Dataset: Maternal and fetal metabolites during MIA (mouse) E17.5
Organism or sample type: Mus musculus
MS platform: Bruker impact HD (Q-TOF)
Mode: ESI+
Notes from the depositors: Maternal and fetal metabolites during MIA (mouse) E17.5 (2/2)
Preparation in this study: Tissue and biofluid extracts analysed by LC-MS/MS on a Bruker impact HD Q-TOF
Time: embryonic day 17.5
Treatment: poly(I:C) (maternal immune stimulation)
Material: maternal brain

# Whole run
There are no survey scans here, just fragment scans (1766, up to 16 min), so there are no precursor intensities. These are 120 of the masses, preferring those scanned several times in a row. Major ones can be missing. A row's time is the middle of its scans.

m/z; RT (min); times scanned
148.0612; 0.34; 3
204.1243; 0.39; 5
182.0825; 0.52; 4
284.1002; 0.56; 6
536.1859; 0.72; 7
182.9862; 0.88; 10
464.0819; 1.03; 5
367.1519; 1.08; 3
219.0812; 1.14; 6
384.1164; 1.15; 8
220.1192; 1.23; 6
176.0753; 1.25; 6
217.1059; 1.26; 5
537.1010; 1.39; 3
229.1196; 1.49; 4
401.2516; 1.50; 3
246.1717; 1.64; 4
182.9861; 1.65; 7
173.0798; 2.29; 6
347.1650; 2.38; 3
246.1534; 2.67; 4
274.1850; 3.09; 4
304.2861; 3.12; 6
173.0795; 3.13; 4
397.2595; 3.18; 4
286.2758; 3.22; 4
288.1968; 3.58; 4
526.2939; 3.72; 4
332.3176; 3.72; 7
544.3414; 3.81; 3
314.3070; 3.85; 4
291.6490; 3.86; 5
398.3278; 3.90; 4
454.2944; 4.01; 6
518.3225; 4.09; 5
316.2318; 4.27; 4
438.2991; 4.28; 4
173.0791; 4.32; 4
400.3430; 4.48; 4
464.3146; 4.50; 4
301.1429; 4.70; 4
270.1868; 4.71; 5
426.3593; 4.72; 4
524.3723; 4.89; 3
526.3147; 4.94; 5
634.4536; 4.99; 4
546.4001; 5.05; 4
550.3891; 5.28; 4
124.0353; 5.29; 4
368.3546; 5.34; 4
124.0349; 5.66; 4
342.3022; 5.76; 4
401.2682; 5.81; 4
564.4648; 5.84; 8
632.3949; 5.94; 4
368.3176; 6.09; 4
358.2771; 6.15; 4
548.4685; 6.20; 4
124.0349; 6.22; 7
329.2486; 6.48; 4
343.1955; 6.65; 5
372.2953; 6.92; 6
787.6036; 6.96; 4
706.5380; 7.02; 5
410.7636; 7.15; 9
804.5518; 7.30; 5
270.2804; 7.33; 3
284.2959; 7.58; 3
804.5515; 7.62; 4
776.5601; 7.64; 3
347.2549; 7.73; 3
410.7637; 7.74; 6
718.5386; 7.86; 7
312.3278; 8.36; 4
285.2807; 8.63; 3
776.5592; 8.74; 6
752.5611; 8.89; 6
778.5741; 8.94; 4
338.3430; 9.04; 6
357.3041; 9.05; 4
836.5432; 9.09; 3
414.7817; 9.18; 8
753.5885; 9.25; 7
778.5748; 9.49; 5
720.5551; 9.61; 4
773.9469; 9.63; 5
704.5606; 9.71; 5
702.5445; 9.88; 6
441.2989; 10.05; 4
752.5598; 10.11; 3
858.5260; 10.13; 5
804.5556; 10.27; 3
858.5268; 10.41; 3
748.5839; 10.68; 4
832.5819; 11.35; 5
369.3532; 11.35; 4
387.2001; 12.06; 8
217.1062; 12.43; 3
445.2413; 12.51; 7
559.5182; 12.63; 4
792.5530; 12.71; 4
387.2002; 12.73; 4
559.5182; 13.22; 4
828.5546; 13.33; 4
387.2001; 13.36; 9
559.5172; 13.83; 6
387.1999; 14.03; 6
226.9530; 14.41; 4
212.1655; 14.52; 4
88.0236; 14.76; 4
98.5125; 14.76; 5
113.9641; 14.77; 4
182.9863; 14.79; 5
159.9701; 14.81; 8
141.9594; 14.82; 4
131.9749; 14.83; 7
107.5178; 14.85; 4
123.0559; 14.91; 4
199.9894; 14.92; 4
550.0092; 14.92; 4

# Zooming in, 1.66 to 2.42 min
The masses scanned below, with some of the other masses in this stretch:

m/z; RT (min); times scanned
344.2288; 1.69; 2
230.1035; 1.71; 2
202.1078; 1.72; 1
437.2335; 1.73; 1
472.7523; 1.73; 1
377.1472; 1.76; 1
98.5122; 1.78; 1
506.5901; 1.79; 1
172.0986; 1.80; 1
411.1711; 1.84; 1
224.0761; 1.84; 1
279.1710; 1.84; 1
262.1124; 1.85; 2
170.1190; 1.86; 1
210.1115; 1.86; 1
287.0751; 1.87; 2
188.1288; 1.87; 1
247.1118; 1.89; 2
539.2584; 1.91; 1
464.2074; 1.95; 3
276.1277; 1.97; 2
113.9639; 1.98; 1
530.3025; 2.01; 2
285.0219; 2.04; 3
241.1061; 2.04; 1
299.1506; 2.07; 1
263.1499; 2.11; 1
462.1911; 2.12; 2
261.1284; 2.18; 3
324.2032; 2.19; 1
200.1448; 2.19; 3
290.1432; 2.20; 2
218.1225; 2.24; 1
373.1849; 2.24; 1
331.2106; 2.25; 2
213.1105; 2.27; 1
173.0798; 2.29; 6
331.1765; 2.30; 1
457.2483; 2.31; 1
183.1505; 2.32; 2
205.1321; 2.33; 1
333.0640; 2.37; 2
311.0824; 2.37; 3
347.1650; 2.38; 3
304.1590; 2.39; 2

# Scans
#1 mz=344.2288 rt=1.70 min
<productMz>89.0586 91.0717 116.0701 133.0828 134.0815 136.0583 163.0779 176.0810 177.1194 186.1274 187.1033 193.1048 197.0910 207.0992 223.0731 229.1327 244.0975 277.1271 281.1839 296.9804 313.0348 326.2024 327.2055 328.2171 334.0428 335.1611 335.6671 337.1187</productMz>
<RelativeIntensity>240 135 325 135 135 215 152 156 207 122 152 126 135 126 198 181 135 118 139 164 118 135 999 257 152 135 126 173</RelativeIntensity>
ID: By mass alone: 134.0815 C5H12NO3+, 116.0701 C5H10NO2+. No formula scored well. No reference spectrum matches.

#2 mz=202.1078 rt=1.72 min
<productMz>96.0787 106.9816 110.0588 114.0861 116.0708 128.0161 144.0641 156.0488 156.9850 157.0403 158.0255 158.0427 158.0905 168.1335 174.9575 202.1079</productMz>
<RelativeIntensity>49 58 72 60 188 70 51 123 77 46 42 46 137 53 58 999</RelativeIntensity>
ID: The ion is C9H16NO4+. A better scan would help confirm this.

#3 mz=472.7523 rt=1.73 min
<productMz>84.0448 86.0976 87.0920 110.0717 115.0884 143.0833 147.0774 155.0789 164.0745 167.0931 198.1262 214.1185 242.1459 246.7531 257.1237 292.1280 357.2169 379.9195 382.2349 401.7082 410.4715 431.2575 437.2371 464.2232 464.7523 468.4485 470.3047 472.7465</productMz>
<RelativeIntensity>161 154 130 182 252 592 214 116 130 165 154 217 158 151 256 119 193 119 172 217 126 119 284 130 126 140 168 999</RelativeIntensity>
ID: By mass alone: 87.0920 C4H11N2+, 86.0976 C5H12N+, 84.0448 C4H6NO+. Possible markers: 86.0976 (leucine or isoleucine immonium), 84.0448 (glutamate or glutamine fragment). No formula scored well. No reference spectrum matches.

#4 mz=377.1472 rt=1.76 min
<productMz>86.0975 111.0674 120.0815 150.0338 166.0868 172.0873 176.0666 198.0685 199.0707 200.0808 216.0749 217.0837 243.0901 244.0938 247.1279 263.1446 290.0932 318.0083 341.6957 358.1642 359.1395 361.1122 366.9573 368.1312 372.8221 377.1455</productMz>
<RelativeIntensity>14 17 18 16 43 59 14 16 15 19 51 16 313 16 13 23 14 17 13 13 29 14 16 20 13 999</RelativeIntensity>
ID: [M+H]+ of C17H20N4O6: Riboflavin, Cc1cc2nc3c(=O)[nH]c(=O)nc-3n(CC(O)C(O)C(O)CO)c2cc1C, or an isomer much like it. Likely class: Pteridines and derivatives.
Ranked candidates for C17H20N4O6 [M+H]+:
  Riboflavin, Cc1cc2nc3c(=O)[nH]c(=O)nc-3n(CC(O)C(O)C(O)CO)c2cc1C: 44%
  something else: 56%

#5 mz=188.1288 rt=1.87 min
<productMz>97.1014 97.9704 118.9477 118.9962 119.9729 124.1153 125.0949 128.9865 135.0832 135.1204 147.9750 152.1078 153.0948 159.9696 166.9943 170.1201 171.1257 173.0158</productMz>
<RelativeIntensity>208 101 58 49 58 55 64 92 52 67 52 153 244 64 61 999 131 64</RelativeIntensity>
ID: Losses from the precursor: 2 H2O to 152.1078. The ion is C9H18NO3+. A better scan would help confirm this.

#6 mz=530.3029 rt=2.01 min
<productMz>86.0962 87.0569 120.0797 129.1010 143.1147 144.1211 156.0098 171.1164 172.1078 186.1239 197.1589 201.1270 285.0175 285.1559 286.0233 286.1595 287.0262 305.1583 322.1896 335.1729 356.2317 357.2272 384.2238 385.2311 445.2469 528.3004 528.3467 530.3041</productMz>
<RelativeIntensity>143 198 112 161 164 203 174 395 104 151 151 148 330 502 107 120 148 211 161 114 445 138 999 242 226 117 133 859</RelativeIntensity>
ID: By mass alone: 172.1078 C7H14N3O2+, 86.0962 C5H12N+. No formula scored well. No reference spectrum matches.

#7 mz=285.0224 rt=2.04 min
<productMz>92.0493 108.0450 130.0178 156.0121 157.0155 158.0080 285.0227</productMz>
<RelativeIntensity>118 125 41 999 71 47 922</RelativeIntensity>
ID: Tentatively Sulfachloropyridazine, Nc1ccc(S(=O)(=O)Nc2ccc(Cl)nn2)cc1 (C10H9ClN4O2S, [M+H]+). Likely class: Benzene and substituted derivatives.
Ranked candidates for C10H9ClN4O2S [M+H]+:
  Sulfachloropyridazine, Nc1ccc(S(=O)(=O)Nc2ccc(Cl)nn2)cc1: 59%
  Sulfaclozine, Nc1ccc(S(=O)(=O)Nc2cncc(Cl)n2)cc1: 4%
  something else: 37%

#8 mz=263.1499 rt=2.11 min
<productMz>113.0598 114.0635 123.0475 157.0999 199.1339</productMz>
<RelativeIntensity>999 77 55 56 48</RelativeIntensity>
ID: Ion formula probably C12H23O6+.

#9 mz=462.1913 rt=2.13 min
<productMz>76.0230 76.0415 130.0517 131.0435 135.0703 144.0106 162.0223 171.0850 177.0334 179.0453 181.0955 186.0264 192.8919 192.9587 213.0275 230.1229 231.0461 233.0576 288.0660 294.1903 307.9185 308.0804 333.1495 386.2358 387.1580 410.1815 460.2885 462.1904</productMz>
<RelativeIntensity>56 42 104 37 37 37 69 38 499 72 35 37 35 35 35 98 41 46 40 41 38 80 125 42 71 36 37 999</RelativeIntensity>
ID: Losses from the precursor: C2H5NO2 to 387.1580, C5H7NO3 to 333.1495. Ion C19H32N3O8S+, likely [M+H]+ of C19H31N3O8S; structure open. Likely class: Carboxylic acids and derivatives. A better scan would help confirm this.

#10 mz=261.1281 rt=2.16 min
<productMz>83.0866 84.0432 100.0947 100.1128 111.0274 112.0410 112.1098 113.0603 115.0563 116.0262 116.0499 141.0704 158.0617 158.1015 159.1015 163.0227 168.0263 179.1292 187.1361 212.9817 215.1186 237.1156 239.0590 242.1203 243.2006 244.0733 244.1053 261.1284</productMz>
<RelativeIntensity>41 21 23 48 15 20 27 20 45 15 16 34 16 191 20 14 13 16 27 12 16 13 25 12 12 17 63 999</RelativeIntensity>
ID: Ion formula probably C11H21N2O3S+. A better scan would help confirm this.

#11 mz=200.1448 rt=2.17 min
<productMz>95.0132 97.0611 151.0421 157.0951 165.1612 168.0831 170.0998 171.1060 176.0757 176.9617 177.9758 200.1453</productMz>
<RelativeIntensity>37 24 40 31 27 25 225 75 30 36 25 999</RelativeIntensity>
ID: Ion formula probably C14H18N+. The call may need more than this one scan.

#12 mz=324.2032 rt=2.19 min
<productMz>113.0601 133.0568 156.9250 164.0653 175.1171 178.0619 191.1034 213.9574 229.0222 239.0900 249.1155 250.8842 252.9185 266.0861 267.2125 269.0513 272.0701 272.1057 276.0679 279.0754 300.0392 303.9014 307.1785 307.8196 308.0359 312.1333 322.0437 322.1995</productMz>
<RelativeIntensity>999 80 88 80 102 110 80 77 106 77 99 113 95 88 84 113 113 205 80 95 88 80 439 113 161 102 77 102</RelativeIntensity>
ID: No formula scored well. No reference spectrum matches.

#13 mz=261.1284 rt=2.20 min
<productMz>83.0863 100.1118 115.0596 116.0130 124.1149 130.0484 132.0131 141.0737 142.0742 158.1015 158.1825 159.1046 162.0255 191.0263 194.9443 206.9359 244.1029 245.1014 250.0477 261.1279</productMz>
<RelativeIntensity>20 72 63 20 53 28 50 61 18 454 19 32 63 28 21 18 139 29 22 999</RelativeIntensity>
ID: Losses from the precursor: NH3 to 244.1029. Ion formula probably C11H21N2O3S+.

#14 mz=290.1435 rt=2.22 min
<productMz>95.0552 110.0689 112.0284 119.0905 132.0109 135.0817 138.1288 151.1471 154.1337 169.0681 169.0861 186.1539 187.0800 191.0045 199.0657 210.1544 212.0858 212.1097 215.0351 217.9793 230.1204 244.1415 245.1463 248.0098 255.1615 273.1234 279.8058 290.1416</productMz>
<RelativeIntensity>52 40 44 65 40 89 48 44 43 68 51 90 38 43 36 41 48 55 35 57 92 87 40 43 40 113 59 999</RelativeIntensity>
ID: Ion formula probably C13H24NO4S+. A better scan would help confirm this.

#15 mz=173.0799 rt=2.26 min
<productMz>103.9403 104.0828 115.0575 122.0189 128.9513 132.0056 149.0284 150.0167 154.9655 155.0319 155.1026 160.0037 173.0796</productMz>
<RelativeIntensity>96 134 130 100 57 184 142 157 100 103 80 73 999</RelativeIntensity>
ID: Ion formula probably C6H14NaO4+. The call may need more than this one scan.

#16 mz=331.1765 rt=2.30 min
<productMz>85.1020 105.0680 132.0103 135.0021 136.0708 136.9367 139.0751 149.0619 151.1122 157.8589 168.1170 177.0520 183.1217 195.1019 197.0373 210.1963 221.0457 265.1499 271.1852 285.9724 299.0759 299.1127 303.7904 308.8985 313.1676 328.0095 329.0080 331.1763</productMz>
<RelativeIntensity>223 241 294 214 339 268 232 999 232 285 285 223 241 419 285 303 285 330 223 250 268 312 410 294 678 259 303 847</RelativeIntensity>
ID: Losses from the precursor: C6H12O6 to 151.1122. By mass alone: 85.1020 C6H13+. No formula scored well. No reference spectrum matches.

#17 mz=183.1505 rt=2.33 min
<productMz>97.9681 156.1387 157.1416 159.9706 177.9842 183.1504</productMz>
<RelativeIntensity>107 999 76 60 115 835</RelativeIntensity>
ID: Losses from the precursor: HCN to 156.1387. Ion C10H19N2O+, likely [M+H]+ of C10H18N2O; structure open. A better scan would help confirm this.

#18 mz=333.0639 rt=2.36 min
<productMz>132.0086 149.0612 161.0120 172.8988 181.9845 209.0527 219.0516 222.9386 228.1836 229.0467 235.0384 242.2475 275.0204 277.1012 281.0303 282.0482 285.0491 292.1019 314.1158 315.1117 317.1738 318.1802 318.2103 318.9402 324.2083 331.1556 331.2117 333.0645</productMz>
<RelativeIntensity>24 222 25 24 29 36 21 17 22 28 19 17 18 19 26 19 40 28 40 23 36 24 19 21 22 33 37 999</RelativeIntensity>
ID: [M+Na]+ of C12H14N4O4S, probably Sulfadimethoxine, COc1cc(NS(=O)(=O)c2ccc(N)cc2)nc(OC)n1. Another ion of the same compound would help confirm this.

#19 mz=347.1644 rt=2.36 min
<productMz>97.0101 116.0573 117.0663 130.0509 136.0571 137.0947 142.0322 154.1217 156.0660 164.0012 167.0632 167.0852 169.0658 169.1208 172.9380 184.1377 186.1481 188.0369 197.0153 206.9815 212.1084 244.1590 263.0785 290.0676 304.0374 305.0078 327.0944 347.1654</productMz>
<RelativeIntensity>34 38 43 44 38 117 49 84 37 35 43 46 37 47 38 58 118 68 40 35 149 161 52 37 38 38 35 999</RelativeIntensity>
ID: By mass alone: 130.0509 C5H8NO3+. No formula scored well. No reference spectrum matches.

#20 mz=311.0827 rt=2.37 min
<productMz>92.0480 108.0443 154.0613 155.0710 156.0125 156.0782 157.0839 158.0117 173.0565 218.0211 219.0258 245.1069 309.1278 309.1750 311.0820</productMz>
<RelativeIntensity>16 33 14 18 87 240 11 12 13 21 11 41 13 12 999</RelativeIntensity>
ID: Appears at about the same time as scan 18, and together they fit one molecule, C12H14N4O4S, as [M+Na]+ there and [M+H]+ here. Neutral formula C12H14N4O4S ([M+H]+); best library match Sulfadimethoxine, SMILES S(=O)(=O)(Nc1cc(OC)nc(OC)n1)c1ccc(N)cc1. Could also be Sulfadoxine (COc1ncnc(NS(=O)(=O)c2ccc(N)cc2)c1OC).

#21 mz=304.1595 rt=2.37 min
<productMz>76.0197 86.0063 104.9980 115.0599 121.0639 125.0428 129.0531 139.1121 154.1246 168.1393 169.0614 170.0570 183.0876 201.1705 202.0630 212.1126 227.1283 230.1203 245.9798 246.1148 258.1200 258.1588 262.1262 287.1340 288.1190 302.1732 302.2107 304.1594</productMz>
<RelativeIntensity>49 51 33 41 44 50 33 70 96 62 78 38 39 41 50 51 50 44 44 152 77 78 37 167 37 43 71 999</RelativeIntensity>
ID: Losses from the precursor: NH3 to 287.1340. By mass alone: 168.1393 C10H18NO+. No formula scored well. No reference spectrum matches.

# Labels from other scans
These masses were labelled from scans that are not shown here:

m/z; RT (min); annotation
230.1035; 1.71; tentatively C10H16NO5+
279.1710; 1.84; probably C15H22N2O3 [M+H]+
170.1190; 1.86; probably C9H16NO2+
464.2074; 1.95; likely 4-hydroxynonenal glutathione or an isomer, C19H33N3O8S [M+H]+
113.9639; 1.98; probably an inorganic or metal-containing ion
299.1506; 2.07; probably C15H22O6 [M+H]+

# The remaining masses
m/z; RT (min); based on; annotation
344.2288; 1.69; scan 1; unassigned
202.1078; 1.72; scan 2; probably C9H16NO4+
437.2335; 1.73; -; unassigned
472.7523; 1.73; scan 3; unassigned
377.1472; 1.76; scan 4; Riboflavin or an isomer, C17H20N4O6 [M+H]+
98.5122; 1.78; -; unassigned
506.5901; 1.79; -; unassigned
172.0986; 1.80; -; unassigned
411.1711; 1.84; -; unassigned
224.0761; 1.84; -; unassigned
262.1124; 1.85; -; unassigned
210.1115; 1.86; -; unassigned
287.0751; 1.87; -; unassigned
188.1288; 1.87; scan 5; probably C9H18NO3+
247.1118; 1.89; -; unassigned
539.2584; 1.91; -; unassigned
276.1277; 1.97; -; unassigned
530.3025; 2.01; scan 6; unassigned
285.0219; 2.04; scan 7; tentatively Sulfachloropyridazine, C10H9ClN4O2S [M+H]+, often an added standard
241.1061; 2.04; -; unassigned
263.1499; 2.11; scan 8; tentatively C12H23O6+
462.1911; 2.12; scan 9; probably C19H31N3O8S [M+H]+
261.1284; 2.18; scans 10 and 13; tentatively C11H21N2O3S+
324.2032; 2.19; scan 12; unassigned
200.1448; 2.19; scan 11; tentatively C14H18N+
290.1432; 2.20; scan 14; tentatively C13H24NO4S+
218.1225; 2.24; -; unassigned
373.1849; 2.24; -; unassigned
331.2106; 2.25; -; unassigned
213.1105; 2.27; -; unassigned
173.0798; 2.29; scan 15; tentatively C6H14NaO4+
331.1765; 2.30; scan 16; unassigned
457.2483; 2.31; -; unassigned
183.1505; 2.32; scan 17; probably C10H18N2O [M+H]+
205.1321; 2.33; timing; probably [M+Na]+ of the molecule that gives 183.1505 (C10H18N2O)
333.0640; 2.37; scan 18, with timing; probably [M+Na]+ of the molecule that gives 311.0824 (putatively Sulfadimethoxine or an isomer), often an added standard
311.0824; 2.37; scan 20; putatively Sulfadimethoxine or an isomer, C12H14N4O4S [M+H]+, often an added standard
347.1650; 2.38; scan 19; unassigned
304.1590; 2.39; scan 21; unassigned

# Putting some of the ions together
- At 2.32 min, 2 masses probably come from one molecule, C10H18N2O: 183.1505 [M+H]+ and 205.1321 [M+Na]+.
- At 2.37 min, 2 masses probably come from one molecule, putatively Sulfadimethoxine or an isomer (C12H14N4O4S), often an added standard: 311.0824 [M+H]+ and 333.0640 [M+Na]+.